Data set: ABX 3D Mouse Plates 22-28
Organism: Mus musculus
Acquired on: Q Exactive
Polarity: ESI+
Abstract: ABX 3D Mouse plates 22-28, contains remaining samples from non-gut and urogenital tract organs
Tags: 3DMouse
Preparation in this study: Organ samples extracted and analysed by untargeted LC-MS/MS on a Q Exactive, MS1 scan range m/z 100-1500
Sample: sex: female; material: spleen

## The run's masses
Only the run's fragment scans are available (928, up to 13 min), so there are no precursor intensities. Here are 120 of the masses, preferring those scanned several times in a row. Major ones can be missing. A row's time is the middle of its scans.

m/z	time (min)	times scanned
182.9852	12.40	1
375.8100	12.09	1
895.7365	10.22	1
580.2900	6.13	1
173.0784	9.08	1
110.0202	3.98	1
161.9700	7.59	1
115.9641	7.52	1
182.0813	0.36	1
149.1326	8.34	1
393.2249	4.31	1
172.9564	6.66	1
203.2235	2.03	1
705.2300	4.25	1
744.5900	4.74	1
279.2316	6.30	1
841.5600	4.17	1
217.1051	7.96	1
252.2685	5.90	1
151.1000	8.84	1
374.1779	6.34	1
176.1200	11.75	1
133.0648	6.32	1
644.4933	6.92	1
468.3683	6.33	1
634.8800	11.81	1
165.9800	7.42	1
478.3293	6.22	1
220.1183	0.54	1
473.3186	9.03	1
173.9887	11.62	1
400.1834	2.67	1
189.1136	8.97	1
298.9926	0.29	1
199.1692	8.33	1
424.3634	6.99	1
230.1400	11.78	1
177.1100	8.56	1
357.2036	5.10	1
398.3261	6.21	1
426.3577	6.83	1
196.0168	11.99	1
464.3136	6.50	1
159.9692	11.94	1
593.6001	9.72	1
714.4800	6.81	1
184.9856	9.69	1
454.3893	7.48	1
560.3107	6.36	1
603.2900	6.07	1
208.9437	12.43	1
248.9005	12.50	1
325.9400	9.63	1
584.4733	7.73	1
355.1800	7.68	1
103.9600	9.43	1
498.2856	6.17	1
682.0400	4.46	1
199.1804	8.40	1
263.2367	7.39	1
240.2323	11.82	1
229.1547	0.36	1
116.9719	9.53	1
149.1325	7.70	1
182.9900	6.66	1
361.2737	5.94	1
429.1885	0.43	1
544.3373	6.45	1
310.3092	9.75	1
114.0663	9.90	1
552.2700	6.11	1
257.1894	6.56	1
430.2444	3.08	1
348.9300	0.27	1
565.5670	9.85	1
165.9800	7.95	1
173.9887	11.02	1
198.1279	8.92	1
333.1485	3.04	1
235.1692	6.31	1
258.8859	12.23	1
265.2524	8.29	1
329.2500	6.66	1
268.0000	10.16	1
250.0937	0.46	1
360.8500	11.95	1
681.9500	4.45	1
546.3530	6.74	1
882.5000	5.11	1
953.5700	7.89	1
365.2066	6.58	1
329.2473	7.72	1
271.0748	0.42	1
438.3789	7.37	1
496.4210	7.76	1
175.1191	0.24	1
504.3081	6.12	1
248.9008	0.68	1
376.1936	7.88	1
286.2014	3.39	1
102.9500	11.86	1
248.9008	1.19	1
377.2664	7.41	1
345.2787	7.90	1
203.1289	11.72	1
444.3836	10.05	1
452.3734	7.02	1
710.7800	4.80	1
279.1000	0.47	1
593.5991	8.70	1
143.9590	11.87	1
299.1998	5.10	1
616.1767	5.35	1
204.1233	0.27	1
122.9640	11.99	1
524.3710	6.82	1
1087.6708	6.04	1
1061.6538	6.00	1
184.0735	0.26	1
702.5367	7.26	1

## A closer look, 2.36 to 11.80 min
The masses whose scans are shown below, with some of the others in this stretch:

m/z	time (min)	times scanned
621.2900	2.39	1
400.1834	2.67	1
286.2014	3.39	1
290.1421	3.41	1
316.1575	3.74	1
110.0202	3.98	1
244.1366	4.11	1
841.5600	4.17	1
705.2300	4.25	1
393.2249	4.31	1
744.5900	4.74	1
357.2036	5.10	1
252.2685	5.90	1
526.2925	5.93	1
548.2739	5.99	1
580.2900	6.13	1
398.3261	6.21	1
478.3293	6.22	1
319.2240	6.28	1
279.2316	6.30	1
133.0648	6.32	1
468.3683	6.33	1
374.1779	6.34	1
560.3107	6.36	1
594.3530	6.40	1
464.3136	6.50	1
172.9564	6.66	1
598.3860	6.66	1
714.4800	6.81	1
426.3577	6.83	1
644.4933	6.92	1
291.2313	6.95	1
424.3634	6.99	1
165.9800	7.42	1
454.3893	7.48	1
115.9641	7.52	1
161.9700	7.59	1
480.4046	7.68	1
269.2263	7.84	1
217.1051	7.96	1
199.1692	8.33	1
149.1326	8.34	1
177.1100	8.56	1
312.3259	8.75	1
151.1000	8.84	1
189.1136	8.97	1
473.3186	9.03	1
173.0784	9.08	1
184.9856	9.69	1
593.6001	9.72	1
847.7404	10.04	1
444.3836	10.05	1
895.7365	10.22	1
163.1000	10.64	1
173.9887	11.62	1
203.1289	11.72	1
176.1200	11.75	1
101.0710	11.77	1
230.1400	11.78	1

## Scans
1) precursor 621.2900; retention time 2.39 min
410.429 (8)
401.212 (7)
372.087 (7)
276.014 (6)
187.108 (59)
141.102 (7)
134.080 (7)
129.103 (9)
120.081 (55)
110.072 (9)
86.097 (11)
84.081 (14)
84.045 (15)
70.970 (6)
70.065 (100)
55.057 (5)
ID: Ion C28H41N6O10+, likely [M+H]+ of C28H40N6O10; structure open.
Annotated peaks:
- 70.065 C4H8N+
- 84.045 C4H6NO+
- 84.081 C5H10N+
- 86.097 C5H12N+
- 110.072 C5H8N3+
- 120.081 C8H10N+
- 129.103 C6H13N2O+
- 141.102 C7H13N2O+
- 187.108 C8H15N2O3+

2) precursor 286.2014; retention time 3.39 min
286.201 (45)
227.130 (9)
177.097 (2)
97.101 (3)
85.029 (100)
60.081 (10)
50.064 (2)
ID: The ion is C15H28NO4+.
Annotated peaks:
- 60.081 C3H10N+
- 85.029 C4H5O2+
- 286.201 C15H28NO4+ precursor

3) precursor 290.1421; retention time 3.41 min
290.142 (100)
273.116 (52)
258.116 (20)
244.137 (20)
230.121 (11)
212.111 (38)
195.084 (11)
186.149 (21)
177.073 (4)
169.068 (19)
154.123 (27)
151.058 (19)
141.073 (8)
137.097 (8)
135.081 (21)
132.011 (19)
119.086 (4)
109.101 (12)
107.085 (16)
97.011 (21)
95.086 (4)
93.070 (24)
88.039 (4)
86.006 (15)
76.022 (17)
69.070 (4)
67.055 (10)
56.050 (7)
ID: Ion C13H24NO4S+, likely [M+H]+ of C13H23NO4S; structure open. Class: Carboxylic acids and derivatives.
Annotated peaks:
- 56.050 C3H6N+
- 67.055 C5H7+
- 69.070 C5H9+
- 76.022 C2H6NS+
- 86.006 C3H4NS+
- 88.039 C3H6NO2+
- 93.070 C7H9+
- 95.086 C7H11+
- 97.011 C5H5S+
- 107.085 C8H11+
- 109.101 C8H13+
- 119.086 C9H11+
- 132.011 C4H6NO2S+
- 135.081 C9H11O+
- 137.097 C9H13O+
- 141.073 C8H13S+
- 151.058 C9H11S+
- 154.123 C9H16NO+
- 169.068 C9H13OS+
- 177.073 C11H13S+
- 186.149 C10H20NO2+
- 195.084 C11H15OS+
- 212.111 C11H18NOS+ (C2H6O3 lost)
- 230.121 C11H20NO2S+ (C2H4O2 lost)
- 244.137 C12H22NO2S+ (CH2O2 lost)
- 258.116 C12H20NO3S+ (CH4O lost)
- 273.116 C13H21O4S+ (NH3 lost)
- 290.142 C13H24NO4S+ precursor
Ranked candidates for C13H23NO4S [M+H]+:
- COC(=O)CCCCCCCC1NC(C(=O)O)CS1 (in silico) (19%)
- not listed (81%)

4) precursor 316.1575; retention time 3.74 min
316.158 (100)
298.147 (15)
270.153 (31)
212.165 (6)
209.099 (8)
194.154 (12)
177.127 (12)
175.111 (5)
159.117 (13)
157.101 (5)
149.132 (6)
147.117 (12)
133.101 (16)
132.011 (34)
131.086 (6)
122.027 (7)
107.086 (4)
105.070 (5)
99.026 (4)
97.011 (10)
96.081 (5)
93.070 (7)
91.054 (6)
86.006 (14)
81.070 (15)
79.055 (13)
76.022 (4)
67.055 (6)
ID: Ion C15H26NO4S+, likely [M+H]+ of C15H25NO4S; structure open. Class: Carboxylic acids and derivatives.
Annotated peaks:
- 67.055 C5H7+
- 76.022 C2H6NS+
- 79.055 C6H7+
- 81.070 C6H9+
- 86.006 C3H4NS+
- 91.054 C7H7+
- 93.070 C7H9+
- 96.081 C6H10N+
- 97.011 C5H5S+
- 99.026 C5H7S+
- 105.070 C8H9+
- 107.086 C8H11+
- 122.027 C3H8NO2S+
- 131.086 C10H11+
- 132.011 C4H6NO2S+
- 133.101 C10H13+
- 147.117 C11H15+
- 149.132 C11H17+
- 157.101 C12H13+
- 159.117 C12H15+
- 175.111 C12H15O+
- 177.127 C12H17O+
- 194.154 C12H20NO+
- 209.099 C12H17OS+
- 212.165 C12H22NO2+
- 270.153 C14H24NO2S+ (CH2O2 lost)
- 298.147 C15H24NO3S+ (H2O lost)
- 316.158 C15H26NO4S+ precursor
Ranked candidates for C15H25NO4S [M+H]+:
- O=C(O)CCCCCCC=CCCC1NC(C(=O)O)CS1 (in silico) (11%)
- not listed (89%)

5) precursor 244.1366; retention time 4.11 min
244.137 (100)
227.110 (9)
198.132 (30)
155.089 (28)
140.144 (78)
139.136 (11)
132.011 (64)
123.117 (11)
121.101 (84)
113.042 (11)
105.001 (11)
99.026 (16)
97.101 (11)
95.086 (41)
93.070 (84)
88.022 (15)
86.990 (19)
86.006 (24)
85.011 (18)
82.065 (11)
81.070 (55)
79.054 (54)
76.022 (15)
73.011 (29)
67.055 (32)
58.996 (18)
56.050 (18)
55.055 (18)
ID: The ion is C12H22NO2S+.
Annotated peaks:
- 55.055 C4H7+
- 56.050 C3H6N+
- 58.996 C2H3S+
- 67.055 C5H7+
- 73.011 C3H5S+
- 76.022 C2H6NS+
- 79.054 C6H7+
- 81.070 C6H9+
- 82.065 C5H8N+
- 85.011 C4H5S+
- 86.006 C3H4NS+
- 86.990 C3H3OS+
- 88.022 C3H6NS+
- 93.070 C7H9+
- 95.086 C7H11+
- 97.101 C7H13+
- 99.026 C5H7S+
- 105.001 C3H5O2S+
- 113.042 C6H9S+
- 121.101 C9H13+
- 123.117 C9H15+
- 132.011 C4H6NO2S+
- 140.144 C9H18N+
- 155.089 C9H15S+ (C3H7NO2 lost)
- 198.132 C11H20NS+ (CH2O2 lost)
- 227.110 C12H19O2S+ (NH3 lost)
- 244.137 C12H22NO2S+ precursor

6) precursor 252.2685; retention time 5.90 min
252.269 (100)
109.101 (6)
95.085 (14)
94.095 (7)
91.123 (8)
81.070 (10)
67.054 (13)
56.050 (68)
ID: The ion is C17H34N+.
Annotated peaks:
- 56.050 C3H6N+
- 67.054 C5H7+
- 81.070 C6H9+
- 95.085 C7H11+
- 109.101 C8H13+
- 252.269 C17H34N+ precursor

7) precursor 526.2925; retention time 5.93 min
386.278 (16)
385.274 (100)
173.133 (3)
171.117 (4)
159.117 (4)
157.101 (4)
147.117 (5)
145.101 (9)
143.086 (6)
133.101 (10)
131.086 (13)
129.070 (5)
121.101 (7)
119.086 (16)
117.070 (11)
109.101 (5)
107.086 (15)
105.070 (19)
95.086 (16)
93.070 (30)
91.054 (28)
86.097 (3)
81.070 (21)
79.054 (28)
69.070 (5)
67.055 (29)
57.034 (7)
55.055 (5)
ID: Level 3: LPE 22:6 | C27H44NO7P | [M+H]+. Double-bond position and branching are not determined.
Annotated peaks:
- 55.055 C4H7+
- 57.034 C3H5O+
- 67.055 C5H7+
- 69.070 C5H9+
- 79.054 C6H7+
- 81.070 C6H9+
- 91.054 C7H7+
- 93.070 C7H9+
- 95.086 C7H11+
- 105.070 C8H9+
- 107.086 C8H11+
- 109.101 C8H13+
- 117.070 C9H9+
- 119.086 C9H11+
- 121.101 C9H13+
- 129.070 C10H9+
- 131.086 C10H11+
- 133.101 C10H13+
- 143.086 C11H11+
- 145.101 C11H13+
- 147.117 C11H15+
- 157.101 C12H13+
- 159.117 C12H15+
- 385.274 C25H37O3+

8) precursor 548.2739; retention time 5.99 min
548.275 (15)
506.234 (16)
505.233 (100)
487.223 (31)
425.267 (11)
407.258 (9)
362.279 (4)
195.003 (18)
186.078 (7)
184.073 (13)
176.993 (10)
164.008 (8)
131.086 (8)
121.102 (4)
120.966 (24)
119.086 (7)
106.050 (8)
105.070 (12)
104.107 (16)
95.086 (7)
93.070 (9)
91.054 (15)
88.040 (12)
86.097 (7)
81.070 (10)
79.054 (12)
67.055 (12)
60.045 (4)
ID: Elutes with scan 7, and the two masses fit one molecule, C27H44NO7P, as [M+H]+ there and [M+Na]+ here. The ion is then C27H44NNaO7P+.
Annotated peaks:
- 60.045 C2H6NO+
- 67.055 C5H7+
- 79.054 C6H7+
- 81.070 C6H9+
- 86.097 C5H12N+
- 88.040 C3H6NO2+
- 91.054 C7H7+
- 93.070 C7H9+
- 95.086 C7H11+
- 104.107 C5H14NO+
- 105.070 C8H9+
- 106.050 C3H8NO3+
- 119.086 C9H11+
- 131.086 C10H11+
- 164.008 C2H8NNaO4P+
- 176.993 C3H7NaO5P+
- 195.003 C3H9NaO6P+
- 487.223 C25H37NaO6P+ (C2H7NO lost)
- 505.233 C25H39NaO7P+ (C2H5N lost)
- 548.275 C27H44NNaO7P+ precursor

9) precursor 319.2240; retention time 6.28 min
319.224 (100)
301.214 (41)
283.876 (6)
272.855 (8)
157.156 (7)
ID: The ion is C18H32NaO3+.
Annotated peaks:
- 301.214 C18H30NaO2+ (H2O lost)
- 319.224 C18H32NaO3+ precursor

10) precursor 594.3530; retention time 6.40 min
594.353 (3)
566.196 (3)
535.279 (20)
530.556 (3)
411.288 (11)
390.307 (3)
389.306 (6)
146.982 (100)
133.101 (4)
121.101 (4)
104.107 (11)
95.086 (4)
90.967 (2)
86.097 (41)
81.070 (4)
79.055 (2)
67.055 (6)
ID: [M+Na]+ of LPC 22:4, C30H54NO7P.
Annotated peaks:
- 67.055 C5H7+
- 81.070 C6H9+
- 86.097 C5H12N+
- 95.086 C7H11+
- 104.107 C5H14NO+
- 121.101 C9H13+
- 146.982 C2H5NaO4P+
- 389.306 C25H41O3+
- 535.279 C27H45NaO7P+ (C3H9N lost)
- 594.353 C30H54NNaO7P+ precursor

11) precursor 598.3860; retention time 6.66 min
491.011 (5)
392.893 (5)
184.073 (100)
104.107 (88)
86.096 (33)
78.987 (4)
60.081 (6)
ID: Level 3: LPC 24:5 | C32H56NO7P | [M+H]+. The chain is known only by its carbons and double bonds.
Annotated peaks:
- 60.081 C3H10N+
- 86.096 C5H12N+
- 104.107 C5H14NO+
- 184.073 C5H15NO4P+

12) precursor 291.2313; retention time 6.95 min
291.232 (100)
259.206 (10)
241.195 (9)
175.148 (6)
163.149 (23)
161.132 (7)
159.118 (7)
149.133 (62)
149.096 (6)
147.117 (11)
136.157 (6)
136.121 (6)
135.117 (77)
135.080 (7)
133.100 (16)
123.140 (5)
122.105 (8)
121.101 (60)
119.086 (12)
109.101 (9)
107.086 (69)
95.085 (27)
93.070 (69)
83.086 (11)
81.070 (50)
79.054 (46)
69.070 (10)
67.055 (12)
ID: Level 3: related to FA 18:4 ethyl ester, with -CH2 (-14.0157 Da). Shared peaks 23, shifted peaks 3. Ion C19H31O2+, neutral C19H30O2. Likely change: one CH2 fewer (demethylated form or lower homolog). Treat the relationship as a lead only.
Annotated peaks:
- 67.055 C5H7+
- 69.070 C5H9+
- 79.054 C6H7+
- 81.070 C6H9+
- 83.086 C6H11+
- 93.070 C7H9+
- 95.085 C7H11+
- 107.086 C8H11+
- 109.101 C8H13+
- 119.086 C9H11+
- 121.101 C9H13+
- 135.080 C9H11O+
- 135.117 C10H15+
- 147.117 C11H15+
- 149.096 C10H13O+
- 149.133 C11H17+
- 159.118 C12H15+
- 161.132 C12H17+
- 163.149 C12H19+
- 175.148 C13H19+
- 241.195 C18H25+
- 259.206 C18H27O+ (CH4O lost)
- 291.232 C19H31O2+ precursor

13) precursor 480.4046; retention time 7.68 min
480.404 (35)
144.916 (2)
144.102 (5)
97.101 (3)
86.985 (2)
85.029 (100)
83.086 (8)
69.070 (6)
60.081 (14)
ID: The ion is C29H54NO4+. Class: Fatty Acyls.
Annotated peaks:
- 60.081 C3H10N+
- 69.070 C5H9+
- 83.086 C6H11+
- 85.029 C4H5O2+
- 144.102 C7H14NO2+
- 480.404 C29H54NO4+ precursor

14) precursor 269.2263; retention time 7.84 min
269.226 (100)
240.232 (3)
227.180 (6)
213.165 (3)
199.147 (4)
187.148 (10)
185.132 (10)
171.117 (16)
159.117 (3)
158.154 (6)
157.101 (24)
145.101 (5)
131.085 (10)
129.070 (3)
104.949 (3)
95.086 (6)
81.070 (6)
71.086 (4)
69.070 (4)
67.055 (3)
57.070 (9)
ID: The ion is C20H29+.
Annotated peaks:
- 57.070 C4H9+
- 67.055 C5H7+
- 69.070 C5H9+
- 71.086 C5H11+
- 81.070 C6H9+
- 95.086 C7H11+
- 129.070 C10H9+
- 131.085 C10H11+
- 145.101 C11H13+
- 157.101 C12H13+
- 159.117 C12H15+
- 171.117 C13H15+ (C7H14 lost)
- 185.132 C14H17+ (C6H12 lost)
- 187.148 C14H19+ (C6H10 lost)
- 213.165 C16H21+ (C4H8 lost)
- 227.180 C17H23+ (C3H6 lost)
- 269.226 C20H29+ precursor

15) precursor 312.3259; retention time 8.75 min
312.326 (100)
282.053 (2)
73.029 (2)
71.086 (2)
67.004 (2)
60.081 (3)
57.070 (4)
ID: The ion is C20H42NO+.
Annotated peaks:
- 57.070 C4H9+
- 60.081 C3H10N+
- 71.086 C5H11+
- 312.326 C20H42NO+ precursor
Ranked candidates:
- Icosanamide, CCCCCCCCCCCCCCCCCCCC(N)=O as [M+H]+ (16%)
- trimethyl-(2-methyl-3-oxohexadecyl)azanium, CCCCCCCCCCCCCC(=O)C(C)C[N+](C)(C)C as [M]+ (3%)
- not listed (81%)

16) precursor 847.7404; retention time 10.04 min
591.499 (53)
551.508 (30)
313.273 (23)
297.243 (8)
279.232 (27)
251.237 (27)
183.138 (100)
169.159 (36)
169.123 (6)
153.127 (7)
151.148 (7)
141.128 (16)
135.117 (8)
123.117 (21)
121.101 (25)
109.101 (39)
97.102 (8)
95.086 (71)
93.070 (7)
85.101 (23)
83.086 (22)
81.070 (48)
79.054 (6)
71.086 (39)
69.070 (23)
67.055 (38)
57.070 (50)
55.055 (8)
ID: Tentative composition C53H99O7+. Another ion of the same compound would help confirm this.
Annotated peaks:
- 55.055 C4H7+
- 57.070 C4H9+
- 67.055 C5H7+
- 69.070 C5H9+
- 71.086 C5H11+
- 79.054 C6H7+
- 81.070 C6H9+
- 83.086 C6H11+
- 85.101 C6H13+
- 93.070 C7H9+
- 95.086 C7H11+
- 97.102 C7H13+
- 109.101 C8H13+
- 121.101 C9H13+
- 123.117 C9H15+
- 135.117 C10H15+
- 141.128 C9H17O+
- 151.148 C11H19+
- 153.127 C10H17O+
- 169.123 C10H17O2+
- 169.159 C11H21O+
- 183.138 C11H19O2+
- 251.237 C17H31O+
- 279.232 C18H31O2+
- 297.243 C18H33O3+
- 313.273 C19H37O3+
- 591.499 C37H67O5+

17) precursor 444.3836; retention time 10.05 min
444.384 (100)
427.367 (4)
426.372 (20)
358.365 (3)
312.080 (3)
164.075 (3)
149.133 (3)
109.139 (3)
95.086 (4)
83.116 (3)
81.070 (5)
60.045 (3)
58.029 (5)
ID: The ion is C29H50NO2+.
Annotated peaks:
- 58.029 C2H4NO+
- 60.045 C2H6NO+
- 81.070 C6H9+
- 95.086 C7H11+
- 149.133 C11H17+
- 426.372 C29H48NO+ (H2O lost)
- 444.384 C29H50NO2+ precursor

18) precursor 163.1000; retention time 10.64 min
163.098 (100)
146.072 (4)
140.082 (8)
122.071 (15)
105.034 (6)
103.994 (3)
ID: The ion is C8H11N4+.
Annotated peaks:
- 122.071 C6H8N3+ (C2H3N lost)
- 146.072 C8H8N3+ (NH3 lost)
- 163.098 C8H11N4+ precursor

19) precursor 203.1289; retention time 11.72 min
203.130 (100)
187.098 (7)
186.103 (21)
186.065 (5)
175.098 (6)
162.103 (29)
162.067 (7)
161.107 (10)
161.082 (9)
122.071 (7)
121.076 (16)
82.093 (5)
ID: The ion is C11H15N4+.
Annotated peaks:
- 121.076 C7H9N2+ (C4H6N2 lost)
- 122.071 C6H8N3+ (C5H7N lost)
- 161.082 C8H9N4+ (C3H6 lost)
- 161.107 C10H13N2+ (CH2N2 lost)
- 162.103 C9H12N3+ (C2H3N lost)
- 175.098 C9H11N4+ (C2H4 lost)
- 186.103 C11H12N3+ (NH3 lost)
- 187.098 C10H11N4+ (CH4 lost)
- 203.130 C11H15N4+ precursor

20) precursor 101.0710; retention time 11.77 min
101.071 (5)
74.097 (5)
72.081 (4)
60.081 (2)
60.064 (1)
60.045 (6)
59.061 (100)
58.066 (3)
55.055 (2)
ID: Ion C4H9N2O+, likely [M+H]+ of C4H8N2O; structure open. Class: Carboxylic acids and derivatives.
Annotated peaks:
- 59.061 C2H7N2+ (C2H2O lost)
- 60.045 C2H6NO+ (C2H3N lost)
- 101.071 C4H9N2O+ precursor
Ranked candidates for C4H8N2O [M+H]+:
- CC(=O)N(C)C=N (in silico) (20%)
- not listed (80%)

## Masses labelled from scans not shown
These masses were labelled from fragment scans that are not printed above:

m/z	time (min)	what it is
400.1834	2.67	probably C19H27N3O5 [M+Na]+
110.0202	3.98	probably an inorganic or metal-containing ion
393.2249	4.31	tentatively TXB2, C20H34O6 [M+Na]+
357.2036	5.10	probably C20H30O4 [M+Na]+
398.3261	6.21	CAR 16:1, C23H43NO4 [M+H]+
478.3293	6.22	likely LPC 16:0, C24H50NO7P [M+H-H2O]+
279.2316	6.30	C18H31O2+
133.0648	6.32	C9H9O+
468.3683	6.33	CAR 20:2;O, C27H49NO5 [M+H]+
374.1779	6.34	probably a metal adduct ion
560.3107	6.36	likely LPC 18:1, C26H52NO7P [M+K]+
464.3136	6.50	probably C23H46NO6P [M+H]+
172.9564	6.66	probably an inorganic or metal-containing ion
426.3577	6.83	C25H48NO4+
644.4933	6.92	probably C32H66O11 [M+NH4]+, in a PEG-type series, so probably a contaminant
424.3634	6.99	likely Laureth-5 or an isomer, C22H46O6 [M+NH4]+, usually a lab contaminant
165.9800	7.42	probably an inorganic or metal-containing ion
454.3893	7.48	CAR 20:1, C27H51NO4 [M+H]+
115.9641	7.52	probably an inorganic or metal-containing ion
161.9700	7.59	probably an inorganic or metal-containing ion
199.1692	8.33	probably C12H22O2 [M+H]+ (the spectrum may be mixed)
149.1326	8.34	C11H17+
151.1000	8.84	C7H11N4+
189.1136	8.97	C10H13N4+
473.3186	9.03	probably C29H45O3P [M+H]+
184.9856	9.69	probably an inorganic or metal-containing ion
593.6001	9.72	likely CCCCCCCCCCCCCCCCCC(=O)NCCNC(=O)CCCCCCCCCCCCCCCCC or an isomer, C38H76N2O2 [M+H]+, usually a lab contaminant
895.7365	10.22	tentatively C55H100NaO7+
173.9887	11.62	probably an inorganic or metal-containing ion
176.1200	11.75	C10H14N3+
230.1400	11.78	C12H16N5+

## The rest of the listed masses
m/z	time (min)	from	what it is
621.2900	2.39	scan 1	probably C28H40N6O10 [M+H]+
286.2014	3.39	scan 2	C15H28NO4+
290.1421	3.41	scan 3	probably C13H23NO4S [M+H]+
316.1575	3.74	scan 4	probably C15H25NO4S [M+H]+
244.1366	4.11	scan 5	C12H22NO2S+
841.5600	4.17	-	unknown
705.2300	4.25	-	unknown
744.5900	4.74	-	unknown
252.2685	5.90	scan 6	C17H34N+
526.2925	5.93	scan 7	LPE 22:6, C27H44NO7P [M+H]+
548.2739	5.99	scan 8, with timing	probably [M+Na]+ of the molecule that gives 526.2925 (LPE 22:6)
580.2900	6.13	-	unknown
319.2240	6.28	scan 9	C18H32NaO3+
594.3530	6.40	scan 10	LPC 22:4, C30H54NO7P [M+Na]+
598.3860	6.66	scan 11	LPC 24:5, C32H56NO7P [M+H]+
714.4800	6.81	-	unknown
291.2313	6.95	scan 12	C19H31O2+
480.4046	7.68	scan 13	C29H54NO4+
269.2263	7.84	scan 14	C20H29+
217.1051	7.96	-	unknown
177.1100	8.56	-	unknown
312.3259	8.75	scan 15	C20H42NO+
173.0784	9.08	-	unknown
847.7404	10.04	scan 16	tentatively C53H99O7+
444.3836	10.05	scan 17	C29H50NO2+
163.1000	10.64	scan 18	C8H11N4+
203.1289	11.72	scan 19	C11H15N4+
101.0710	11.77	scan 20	probably C4H8N2O [M+H]+

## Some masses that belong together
- At 5.93 min, 2 masses probably come from one molecule, LPE 22:6 (C27H44NO7P): 526.2925 [M+H]+ and 548.2739 [M+Na]+.